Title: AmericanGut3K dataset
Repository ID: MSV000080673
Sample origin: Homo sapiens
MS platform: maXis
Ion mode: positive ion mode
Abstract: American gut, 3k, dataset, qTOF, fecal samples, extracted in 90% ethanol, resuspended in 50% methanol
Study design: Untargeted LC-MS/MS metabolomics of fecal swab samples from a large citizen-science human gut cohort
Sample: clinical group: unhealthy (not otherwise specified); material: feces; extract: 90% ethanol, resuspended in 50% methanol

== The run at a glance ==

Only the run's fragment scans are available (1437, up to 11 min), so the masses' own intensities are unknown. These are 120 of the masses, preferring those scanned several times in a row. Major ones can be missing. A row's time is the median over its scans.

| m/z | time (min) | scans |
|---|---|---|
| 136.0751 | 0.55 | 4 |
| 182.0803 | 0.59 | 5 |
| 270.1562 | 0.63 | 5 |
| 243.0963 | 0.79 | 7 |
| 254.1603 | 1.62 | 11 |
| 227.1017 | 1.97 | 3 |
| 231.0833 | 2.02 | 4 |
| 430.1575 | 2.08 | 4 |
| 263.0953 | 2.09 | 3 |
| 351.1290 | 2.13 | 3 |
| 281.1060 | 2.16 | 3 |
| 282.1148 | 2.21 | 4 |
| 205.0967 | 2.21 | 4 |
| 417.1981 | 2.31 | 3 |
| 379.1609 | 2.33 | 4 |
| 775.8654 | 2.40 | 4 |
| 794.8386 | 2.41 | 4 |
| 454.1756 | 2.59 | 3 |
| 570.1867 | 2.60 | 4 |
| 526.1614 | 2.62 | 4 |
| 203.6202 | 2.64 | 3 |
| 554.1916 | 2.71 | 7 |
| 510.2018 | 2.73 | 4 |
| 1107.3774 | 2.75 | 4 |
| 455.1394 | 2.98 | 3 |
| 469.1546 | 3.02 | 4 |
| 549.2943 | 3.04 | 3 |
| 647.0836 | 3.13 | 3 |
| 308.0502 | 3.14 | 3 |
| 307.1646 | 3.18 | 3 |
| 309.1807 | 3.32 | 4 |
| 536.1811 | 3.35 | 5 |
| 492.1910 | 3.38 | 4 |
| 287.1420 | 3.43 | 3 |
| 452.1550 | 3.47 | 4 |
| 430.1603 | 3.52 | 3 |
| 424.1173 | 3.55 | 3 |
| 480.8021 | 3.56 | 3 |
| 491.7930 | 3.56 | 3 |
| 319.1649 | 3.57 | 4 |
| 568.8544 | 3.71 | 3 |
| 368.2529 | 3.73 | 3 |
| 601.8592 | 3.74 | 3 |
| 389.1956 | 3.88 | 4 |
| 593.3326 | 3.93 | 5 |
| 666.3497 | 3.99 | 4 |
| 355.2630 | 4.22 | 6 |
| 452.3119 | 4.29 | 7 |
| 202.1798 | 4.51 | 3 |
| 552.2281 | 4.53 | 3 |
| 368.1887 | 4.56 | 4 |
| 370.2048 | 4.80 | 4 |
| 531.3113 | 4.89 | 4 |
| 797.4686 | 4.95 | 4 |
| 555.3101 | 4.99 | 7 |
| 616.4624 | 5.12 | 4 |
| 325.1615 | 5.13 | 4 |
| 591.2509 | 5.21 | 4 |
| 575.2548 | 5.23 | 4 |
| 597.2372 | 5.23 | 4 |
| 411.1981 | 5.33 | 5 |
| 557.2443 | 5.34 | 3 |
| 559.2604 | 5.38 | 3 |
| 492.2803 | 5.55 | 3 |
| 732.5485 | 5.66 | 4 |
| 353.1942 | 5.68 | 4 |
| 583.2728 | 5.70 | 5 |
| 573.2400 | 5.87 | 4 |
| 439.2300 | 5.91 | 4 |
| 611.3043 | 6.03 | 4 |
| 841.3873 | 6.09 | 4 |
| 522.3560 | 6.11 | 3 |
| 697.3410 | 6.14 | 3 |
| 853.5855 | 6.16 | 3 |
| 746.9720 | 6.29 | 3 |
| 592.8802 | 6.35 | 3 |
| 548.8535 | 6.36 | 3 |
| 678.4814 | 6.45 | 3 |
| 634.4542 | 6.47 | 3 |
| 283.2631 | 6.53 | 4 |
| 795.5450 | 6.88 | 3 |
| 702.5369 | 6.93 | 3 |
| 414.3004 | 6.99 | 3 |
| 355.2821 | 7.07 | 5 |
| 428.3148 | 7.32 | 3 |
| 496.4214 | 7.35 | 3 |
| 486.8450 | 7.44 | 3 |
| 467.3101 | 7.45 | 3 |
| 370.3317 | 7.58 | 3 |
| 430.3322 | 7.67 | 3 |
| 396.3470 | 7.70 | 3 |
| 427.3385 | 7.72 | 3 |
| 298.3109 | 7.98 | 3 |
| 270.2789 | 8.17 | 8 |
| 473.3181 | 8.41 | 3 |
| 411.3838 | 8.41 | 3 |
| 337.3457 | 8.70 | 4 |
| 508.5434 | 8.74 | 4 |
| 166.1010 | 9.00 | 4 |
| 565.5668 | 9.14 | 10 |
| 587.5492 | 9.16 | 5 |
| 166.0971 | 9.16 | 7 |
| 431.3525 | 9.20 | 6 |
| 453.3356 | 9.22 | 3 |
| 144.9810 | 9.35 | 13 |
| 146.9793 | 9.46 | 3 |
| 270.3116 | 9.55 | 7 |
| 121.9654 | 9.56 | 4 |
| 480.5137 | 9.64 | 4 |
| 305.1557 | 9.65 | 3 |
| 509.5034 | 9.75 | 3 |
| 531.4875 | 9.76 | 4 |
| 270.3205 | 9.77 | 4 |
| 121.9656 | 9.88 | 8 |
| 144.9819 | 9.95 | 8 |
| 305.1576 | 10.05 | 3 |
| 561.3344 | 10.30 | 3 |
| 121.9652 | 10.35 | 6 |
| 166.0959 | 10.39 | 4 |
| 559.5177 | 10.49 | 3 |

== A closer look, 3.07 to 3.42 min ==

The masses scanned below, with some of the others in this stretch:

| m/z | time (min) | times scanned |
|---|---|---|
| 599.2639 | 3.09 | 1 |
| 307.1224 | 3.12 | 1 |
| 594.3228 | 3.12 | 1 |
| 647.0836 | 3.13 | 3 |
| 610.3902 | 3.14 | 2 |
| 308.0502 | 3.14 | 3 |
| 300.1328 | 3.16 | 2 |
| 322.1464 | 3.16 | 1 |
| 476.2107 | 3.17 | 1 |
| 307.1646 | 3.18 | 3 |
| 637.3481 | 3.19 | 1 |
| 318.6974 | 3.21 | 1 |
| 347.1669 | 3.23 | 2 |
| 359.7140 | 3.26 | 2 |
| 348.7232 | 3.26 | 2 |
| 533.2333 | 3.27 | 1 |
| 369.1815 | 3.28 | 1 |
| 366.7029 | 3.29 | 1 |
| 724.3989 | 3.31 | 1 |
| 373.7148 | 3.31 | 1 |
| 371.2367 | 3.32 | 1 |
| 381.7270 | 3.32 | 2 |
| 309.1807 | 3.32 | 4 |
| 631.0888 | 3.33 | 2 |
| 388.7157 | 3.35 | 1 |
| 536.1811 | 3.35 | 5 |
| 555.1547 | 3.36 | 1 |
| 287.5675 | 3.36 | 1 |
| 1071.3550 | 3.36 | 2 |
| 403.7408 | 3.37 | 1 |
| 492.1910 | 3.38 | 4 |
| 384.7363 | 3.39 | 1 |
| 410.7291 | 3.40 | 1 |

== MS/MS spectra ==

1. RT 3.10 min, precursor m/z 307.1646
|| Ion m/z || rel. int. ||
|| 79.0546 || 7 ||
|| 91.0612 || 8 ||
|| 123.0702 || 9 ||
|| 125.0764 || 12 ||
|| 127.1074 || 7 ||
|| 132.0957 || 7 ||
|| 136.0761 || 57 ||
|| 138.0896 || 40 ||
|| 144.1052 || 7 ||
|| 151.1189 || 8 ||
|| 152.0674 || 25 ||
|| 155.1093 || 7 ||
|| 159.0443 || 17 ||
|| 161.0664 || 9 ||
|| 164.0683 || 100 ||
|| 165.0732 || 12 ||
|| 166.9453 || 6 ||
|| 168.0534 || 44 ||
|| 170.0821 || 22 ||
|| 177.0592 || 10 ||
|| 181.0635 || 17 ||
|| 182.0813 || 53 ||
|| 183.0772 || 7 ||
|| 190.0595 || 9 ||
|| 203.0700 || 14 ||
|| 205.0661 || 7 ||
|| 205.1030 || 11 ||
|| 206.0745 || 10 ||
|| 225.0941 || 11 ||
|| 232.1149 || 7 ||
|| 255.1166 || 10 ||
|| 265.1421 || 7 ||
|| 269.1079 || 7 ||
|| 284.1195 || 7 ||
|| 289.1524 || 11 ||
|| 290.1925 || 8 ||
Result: Tentative composition C16H23N2O4+. A better scan would help confirm this.

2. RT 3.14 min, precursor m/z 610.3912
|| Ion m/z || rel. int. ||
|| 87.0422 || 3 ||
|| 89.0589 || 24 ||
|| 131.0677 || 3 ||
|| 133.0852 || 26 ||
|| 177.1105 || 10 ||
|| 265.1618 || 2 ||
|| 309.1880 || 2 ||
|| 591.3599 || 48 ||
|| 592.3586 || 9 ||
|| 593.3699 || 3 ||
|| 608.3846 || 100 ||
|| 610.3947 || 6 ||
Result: Tentatively HO-PEG13-OH, OCCOCCOCCOCCOCCOCCOCCOCCOCCOCCOCCOCCOCCO (C26H54O14, [M+NH4]+). The selected precursor is its M+2 isotope peak. (p = 0.55)

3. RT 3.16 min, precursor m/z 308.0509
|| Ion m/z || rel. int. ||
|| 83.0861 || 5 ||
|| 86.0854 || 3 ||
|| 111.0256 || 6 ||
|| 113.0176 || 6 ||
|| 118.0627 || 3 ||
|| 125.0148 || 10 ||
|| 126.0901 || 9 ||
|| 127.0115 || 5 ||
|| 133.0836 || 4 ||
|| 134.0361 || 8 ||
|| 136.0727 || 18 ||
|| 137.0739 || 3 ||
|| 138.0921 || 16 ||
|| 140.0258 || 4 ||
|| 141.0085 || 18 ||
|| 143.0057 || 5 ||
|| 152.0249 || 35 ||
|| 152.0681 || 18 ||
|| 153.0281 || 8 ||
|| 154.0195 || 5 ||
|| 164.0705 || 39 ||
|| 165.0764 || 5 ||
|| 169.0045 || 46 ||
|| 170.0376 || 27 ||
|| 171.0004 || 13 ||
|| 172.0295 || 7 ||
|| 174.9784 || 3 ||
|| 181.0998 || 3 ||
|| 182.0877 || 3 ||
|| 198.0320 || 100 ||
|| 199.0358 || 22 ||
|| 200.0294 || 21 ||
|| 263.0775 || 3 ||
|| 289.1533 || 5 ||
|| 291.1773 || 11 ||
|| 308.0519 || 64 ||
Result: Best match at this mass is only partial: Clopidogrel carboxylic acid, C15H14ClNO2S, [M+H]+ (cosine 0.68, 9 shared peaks). Low-mass fragments fit 83.0861 C6H11+.

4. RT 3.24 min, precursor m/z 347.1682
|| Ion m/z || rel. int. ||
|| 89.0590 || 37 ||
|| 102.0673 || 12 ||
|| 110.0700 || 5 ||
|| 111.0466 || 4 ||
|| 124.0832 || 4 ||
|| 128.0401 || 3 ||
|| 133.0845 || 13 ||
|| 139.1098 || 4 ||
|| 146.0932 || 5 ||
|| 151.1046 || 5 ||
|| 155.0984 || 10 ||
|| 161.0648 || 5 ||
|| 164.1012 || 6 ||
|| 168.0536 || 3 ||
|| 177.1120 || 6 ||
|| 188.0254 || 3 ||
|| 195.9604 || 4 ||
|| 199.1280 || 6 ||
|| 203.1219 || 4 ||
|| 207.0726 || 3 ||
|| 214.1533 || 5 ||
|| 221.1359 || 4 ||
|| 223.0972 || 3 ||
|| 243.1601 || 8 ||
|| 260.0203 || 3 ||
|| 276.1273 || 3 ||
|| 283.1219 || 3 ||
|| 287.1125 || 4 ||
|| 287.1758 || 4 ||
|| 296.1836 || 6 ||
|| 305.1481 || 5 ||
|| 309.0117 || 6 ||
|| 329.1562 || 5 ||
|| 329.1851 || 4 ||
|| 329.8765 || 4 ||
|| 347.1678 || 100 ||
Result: Tentative composition C16H27O8+. A better scan would help confirm this.

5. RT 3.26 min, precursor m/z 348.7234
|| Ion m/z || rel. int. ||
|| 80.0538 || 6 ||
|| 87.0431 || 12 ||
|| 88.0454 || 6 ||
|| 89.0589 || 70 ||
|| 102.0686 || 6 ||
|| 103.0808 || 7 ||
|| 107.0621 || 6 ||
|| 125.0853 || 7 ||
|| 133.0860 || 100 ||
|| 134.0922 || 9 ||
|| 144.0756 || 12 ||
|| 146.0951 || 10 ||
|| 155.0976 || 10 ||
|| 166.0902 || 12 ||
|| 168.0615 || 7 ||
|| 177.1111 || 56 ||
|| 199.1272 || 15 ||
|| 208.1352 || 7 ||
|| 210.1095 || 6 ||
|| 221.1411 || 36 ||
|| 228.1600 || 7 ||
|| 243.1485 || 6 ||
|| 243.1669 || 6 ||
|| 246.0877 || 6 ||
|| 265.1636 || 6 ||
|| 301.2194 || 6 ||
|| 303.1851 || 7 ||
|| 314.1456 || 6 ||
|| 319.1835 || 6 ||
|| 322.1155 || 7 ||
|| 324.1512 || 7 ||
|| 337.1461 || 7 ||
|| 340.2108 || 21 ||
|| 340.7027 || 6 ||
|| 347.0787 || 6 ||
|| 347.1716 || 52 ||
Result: Low-mass fragments fit 146.0951 C10H12N+, 144.0756 C5H10N3O2+, 133.0860 C6H13O3+, 89.0589 C4H9O2+, 87.0431 C4H7O2+. Commonly read as 133.0860 (polyethylene glycol unit), 89.0589 (polyethylene glycol unit), though other structures fit.

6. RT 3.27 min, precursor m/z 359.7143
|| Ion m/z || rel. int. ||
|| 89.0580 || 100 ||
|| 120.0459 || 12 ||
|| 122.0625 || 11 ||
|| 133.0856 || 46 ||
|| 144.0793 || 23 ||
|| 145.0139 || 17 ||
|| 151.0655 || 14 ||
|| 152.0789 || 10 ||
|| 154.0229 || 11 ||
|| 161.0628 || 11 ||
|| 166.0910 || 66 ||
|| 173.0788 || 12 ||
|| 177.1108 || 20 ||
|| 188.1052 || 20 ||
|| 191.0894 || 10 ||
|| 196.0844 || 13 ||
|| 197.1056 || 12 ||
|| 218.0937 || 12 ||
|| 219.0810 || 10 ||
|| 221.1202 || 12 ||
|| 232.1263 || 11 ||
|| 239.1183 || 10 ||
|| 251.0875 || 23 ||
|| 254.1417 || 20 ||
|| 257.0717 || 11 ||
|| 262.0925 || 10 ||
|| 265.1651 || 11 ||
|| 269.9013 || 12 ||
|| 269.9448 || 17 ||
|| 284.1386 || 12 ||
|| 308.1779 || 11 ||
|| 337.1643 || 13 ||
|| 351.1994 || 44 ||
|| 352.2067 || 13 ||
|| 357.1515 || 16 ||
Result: Low-mass fragments fit 144.0793 C10H10N+, 133.0856 C6H13O3+. Commonly read as 133.0856 (polyethylene glycol unit), though other structures fit.

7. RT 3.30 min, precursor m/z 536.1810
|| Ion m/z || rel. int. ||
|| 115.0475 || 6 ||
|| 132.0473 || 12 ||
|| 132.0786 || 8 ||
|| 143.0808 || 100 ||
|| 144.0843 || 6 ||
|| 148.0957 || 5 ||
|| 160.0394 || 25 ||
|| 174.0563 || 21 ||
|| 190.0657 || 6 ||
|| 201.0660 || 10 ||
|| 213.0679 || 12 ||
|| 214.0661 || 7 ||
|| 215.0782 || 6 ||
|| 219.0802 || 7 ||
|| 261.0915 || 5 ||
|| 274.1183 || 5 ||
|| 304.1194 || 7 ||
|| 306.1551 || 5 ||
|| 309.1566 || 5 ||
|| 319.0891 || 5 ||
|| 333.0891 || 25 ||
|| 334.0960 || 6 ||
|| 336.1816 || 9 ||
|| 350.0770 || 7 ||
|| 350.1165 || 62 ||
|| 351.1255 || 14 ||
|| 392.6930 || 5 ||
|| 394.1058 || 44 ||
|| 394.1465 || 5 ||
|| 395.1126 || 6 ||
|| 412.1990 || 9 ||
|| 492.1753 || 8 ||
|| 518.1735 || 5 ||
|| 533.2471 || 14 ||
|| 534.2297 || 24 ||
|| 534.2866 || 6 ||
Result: Fragment formulas: 394.1058 C17H20N3O6S+, 350.1165 C16H20N3O4S+, 333.0891 C16H17N2O4S+, 160.0394 C9H6NO2+, 143.0808 C6H11N2O2+, 132.0473 C5H10NOS+. Tentatively CCN1CCN(C(=O)NC(C(=O)NC(C(=O)O)C2NC(C(=O)O)C(C)(C)S2)c2ccccc2)C(=O)C1=O or a related isomer (C23H29N5O8S, [M+H]+). (p = 0.70) Likely class: Carboxylic acids and derivatives.

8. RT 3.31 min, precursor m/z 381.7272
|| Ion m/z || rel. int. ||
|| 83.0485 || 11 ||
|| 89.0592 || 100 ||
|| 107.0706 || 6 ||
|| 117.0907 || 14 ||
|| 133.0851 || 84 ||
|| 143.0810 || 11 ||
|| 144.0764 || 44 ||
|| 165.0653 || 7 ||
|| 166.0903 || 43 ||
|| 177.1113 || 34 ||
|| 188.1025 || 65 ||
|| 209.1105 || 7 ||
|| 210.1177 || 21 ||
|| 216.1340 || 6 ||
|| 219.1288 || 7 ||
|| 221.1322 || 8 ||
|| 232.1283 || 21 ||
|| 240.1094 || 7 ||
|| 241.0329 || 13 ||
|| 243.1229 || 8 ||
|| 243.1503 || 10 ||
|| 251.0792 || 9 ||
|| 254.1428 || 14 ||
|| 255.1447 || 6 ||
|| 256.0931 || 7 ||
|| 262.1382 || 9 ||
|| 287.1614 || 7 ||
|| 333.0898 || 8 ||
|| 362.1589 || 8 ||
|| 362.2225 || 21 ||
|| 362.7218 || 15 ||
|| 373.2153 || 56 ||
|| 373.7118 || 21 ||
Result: Low-mass fragments fit 107.0706 C4H11O3+, 89.0592 C4H9O2+. Commonly read as 89.0592 (polyethylene glycol unit), though other structures fit.

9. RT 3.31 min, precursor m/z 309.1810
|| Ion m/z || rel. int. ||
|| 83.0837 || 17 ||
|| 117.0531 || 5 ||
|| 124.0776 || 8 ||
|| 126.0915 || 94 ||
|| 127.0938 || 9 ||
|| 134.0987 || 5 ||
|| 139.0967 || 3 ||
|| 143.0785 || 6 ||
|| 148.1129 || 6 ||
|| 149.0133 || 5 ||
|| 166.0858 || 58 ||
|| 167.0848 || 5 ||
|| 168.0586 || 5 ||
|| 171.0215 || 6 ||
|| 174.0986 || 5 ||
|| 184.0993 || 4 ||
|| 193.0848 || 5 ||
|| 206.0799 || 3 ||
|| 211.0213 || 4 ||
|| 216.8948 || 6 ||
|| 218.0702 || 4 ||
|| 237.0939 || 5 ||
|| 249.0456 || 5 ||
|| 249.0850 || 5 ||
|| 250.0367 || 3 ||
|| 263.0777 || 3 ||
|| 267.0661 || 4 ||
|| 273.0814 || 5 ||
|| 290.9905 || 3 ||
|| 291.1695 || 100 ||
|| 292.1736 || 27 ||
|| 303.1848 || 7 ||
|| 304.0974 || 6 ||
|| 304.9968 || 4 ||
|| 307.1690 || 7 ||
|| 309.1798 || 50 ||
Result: Tentative composition C16H25N2O4+. A better scan would help confirm this. (p = 0.88)

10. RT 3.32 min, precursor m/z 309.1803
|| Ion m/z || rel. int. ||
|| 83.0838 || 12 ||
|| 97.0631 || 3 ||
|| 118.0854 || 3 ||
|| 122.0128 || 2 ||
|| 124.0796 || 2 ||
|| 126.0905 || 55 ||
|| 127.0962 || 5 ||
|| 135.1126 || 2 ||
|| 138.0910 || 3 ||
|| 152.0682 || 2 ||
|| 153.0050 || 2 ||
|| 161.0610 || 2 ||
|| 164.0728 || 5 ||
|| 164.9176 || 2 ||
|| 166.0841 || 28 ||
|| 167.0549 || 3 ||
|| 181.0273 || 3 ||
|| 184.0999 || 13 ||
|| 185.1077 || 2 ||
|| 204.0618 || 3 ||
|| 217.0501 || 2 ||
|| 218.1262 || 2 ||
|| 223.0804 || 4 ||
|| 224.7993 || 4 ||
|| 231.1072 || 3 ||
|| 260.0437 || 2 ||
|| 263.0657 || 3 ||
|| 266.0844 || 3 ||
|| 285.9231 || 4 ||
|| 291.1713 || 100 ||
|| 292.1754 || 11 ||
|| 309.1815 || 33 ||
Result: Tentative composition C16H25N2O4+. A better scan would help confirm this.

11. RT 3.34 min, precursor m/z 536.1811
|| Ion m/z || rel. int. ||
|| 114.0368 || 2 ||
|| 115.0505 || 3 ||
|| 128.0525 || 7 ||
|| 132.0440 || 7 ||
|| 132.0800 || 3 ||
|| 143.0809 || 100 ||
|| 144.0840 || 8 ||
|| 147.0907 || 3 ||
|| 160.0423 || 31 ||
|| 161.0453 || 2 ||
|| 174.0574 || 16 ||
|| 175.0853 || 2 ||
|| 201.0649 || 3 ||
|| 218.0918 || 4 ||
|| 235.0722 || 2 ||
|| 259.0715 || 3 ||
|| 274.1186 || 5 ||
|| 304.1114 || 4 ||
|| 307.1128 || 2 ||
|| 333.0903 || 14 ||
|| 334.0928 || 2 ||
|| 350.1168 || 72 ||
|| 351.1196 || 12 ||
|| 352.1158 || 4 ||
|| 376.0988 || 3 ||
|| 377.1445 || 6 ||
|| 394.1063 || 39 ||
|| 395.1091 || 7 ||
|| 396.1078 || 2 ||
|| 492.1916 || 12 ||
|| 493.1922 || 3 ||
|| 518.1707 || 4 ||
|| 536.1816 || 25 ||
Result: Assigned ions: 174.0574 C7H12NO2S+, 160.0423 C6H10NO2S+, 143.0809 C6H11N2O2+. Tentatively CCN1CCN(C(=O)NC(C(=O)NC(C(=O)O)C2NC(C(=O)O)C(C)(C)S2)c2ccccc2)C(=O)C1=O or a related isomer (C23H29N5O8S, [M+H]+). (p = 0.66) Likely class: Carboxylic acids and derivatives.

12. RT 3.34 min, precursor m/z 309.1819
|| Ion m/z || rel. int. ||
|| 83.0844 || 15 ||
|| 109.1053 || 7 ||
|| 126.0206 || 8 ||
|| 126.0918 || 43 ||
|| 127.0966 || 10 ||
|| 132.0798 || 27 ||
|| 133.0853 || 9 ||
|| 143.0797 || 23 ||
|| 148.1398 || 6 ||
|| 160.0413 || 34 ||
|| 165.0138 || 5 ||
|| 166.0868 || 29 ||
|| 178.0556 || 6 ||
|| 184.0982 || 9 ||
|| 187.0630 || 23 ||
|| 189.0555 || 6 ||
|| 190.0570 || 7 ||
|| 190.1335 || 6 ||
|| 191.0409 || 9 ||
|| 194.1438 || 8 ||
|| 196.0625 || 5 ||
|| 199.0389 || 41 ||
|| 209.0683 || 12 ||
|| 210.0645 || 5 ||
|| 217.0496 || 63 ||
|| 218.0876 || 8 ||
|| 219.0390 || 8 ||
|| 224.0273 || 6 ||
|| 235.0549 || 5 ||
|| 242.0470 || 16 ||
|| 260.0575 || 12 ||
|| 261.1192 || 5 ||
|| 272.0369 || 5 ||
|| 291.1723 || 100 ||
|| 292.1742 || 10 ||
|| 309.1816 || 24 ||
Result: Tentative composition C16H25N2O4+. A better scan would help confirm this.

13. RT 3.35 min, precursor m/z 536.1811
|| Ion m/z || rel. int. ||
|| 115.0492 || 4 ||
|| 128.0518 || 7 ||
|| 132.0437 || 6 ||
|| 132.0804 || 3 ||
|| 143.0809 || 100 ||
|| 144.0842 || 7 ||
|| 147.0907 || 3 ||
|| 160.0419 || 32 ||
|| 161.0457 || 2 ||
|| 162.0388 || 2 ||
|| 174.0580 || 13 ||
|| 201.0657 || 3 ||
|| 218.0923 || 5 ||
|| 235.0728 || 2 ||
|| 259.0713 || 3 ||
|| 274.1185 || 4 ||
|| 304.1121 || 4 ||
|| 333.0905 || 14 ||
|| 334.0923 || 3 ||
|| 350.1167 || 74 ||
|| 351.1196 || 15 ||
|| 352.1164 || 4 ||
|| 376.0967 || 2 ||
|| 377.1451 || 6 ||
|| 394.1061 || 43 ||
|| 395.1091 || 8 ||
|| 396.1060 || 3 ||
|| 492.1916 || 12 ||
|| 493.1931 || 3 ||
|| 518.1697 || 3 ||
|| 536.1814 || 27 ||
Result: Peaks explained: 394.1061 C17H20N3O6S+, 160.0419 C6H10NO2S+, 143.0809 C6H11N2O2+. Tentatively CCN1CCN(C(=O)NC(C(=O)NC(C(=O)O)C2NC(C(=O)O)C(C)(C)S2)c2ccccc2)C(=O)C1=O or a related isomer (C23H29N5O8S, [M+H]+). (p = 0.66) Likely class: Carboxylic acids and derivatives.

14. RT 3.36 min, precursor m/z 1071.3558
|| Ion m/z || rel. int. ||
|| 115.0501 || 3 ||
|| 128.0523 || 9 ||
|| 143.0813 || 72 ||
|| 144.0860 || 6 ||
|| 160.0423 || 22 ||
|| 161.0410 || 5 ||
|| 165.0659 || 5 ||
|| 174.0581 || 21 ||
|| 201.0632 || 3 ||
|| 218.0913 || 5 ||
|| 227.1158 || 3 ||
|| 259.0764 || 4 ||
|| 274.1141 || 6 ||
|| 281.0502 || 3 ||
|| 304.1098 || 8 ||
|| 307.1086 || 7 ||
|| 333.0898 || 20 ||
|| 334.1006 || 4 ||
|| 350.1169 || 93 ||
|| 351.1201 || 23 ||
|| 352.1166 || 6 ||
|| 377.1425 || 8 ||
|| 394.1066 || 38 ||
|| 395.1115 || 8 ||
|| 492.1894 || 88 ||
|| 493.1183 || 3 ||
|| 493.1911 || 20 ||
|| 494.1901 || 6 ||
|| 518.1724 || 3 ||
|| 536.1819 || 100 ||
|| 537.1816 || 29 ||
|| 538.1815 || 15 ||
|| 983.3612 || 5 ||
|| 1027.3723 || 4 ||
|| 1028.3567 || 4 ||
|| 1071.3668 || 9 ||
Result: Elutes with scan 7, and together they fit one molecule, C23H29N5O8S, as [M+H]+ there and [2M+H]+ here. The ion is then C46H59N10O16S2+.

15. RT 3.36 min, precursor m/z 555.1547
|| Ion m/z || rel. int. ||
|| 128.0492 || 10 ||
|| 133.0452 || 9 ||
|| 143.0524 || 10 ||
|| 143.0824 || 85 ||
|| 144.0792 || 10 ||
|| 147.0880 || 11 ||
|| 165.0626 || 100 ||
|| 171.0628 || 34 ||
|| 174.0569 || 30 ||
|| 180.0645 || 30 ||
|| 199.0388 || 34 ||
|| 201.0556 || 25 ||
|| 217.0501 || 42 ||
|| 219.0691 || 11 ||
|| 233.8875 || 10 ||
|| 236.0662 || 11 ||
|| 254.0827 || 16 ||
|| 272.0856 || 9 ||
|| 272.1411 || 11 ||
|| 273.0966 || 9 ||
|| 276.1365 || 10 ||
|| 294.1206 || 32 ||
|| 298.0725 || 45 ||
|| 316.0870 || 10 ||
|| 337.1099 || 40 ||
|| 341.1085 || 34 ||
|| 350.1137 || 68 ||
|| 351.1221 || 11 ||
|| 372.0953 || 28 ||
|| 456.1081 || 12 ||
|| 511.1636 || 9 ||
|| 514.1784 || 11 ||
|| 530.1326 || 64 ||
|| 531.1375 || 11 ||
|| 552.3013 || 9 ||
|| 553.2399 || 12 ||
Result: Low-mass fragments fit 128.0492 C9H6N+.

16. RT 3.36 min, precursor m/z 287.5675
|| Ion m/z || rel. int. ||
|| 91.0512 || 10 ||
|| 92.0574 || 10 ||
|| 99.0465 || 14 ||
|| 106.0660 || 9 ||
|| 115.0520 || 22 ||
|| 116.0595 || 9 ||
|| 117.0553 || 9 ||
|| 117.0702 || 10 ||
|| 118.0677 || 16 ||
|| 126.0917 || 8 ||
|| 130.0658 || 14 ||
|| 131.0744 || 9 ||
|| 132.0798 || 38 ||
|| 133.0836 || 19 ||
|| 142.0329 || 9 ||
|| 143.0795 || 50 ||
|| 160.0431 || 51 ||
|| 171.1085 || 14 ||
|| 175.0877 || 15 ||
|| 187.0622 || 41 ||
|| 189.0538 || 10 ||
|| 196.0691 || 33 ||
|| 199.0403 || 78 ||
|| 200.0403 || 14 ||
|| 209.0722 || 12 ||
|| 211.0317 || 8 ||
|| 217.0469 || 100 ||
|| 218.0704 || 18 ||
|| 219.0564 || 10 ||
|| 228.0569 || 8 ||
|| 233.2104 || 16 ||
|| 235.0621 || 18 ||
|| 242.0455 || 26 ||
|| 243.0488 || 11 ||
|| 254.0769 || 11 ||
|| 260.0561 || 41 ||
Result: Unassigned.

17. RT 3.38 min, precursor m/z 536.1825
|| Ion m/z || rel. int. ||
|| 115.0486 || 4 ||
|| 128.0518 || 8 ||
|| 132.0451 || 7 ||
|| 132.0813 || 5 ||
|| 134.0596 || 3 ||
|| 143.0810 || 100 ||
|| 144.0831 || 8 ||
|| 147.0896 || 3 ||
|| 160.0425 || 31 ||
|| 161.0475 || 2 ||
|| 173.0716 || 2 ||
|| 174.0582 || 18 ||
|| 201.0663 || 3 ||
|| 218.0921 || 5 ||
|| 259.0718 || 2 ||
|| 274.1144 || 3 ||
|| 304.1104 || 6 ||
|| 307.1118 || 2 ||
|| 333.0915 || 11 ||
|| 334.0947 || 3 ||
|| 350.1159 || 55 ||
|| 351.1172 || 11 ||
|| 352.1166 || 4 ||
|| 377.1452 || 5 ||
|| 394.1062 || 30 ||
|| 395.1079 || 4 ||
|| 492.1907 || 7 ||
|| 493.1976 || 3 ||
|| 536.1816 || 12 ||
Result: [M+H]+ of C23H29N5O8S; probably CCN1CCN(C(=O)NC(C(=O)NC(C(=O)O)C2NC(C(=O)O)C(C)(C)S2)c2ccccc2)C(=O)C1=O or a near isomer. (p = 0.75) Likely class: Carboxylic acids and derivatives.

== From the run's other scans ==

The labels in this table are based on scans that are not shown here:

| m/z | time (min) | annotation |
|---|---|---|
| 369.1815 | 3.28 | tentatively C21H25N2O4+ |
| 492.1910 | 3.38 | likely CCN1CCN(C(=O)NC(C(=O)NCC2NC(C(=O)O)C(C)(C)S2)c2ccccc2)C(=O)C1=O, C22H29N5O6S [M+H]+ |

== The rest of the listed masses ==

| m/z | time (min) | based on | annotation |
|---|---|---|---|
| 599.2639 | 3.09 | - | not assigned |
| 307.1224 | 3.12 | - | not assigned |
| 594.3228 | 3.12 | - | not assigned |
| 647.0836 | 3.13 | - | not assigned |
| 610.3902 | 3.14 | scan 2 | perhaps an isotope peak of C26H58NO14+, in a PEG-type series, so probably a contaminant |
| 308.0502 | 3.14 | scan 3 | not assigned |
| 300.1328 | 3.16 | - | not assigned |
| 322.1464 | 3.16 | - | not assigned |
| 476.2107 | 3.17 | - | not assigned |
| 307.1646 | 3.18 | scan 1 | tentatively C16H23N2O4+ |
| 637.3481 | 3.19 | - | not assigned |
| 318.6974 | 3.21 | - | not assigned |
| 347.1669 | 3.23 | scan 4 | tentatively C16H27O8+ |
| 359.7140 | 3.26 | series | likely a PEG-type polymer or detergent, in a series with steps of C2H4O |
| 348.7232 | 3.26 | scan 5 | not assigned |
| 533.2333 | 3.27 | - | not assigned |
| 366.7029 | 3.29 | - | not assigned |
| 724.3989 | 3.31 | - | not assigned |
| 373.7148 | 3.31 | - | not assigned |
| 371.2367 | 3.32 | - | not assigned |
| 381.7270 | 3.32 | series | likely a PEG-type polymer or detergent, in a series with steps of C2H4O |
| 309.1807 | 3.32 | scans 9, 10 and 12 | tentatively C16H25N2O4+ |
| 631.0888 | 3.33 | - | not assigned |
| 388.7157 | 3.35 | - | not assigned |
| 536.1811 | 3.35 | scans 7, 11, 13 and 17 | likely CCN1CCN(C(=O)NC(C(=O)NC(C(=O)O)C2NC(C(=O)O)C(C)(C)S2)c2ccccc2)C(=O)C1=O or an isomer, C23H29N5O8S [M+H]+ |
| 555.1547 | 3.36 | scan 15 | not assigned |
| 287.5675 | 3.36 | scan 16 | not assigned |
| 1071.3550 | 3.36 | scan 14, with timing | probably [2M+H]+ of the molecule that gives 536.1811 (C23H29N5O8S) |
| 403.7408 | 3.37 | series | likely a PEG-type polymer or detergent, in a series with steps of C2H4O |
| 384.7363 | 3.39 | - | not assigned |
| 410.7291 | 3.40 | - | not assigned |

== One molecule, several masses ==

- At 3.35 min, 2 masses probably come from one molecule, likely CCN1CCN(C(=O)NC(C(=O)NC(C(=O)O)C2NC(C(=O)O)C(C)(C)S2)c2ccccc2)C(=O)C1=O or an isomer (C23H29N5O8S): 536.1811 [M+H]+ and 1071.3550 [2M+H]+.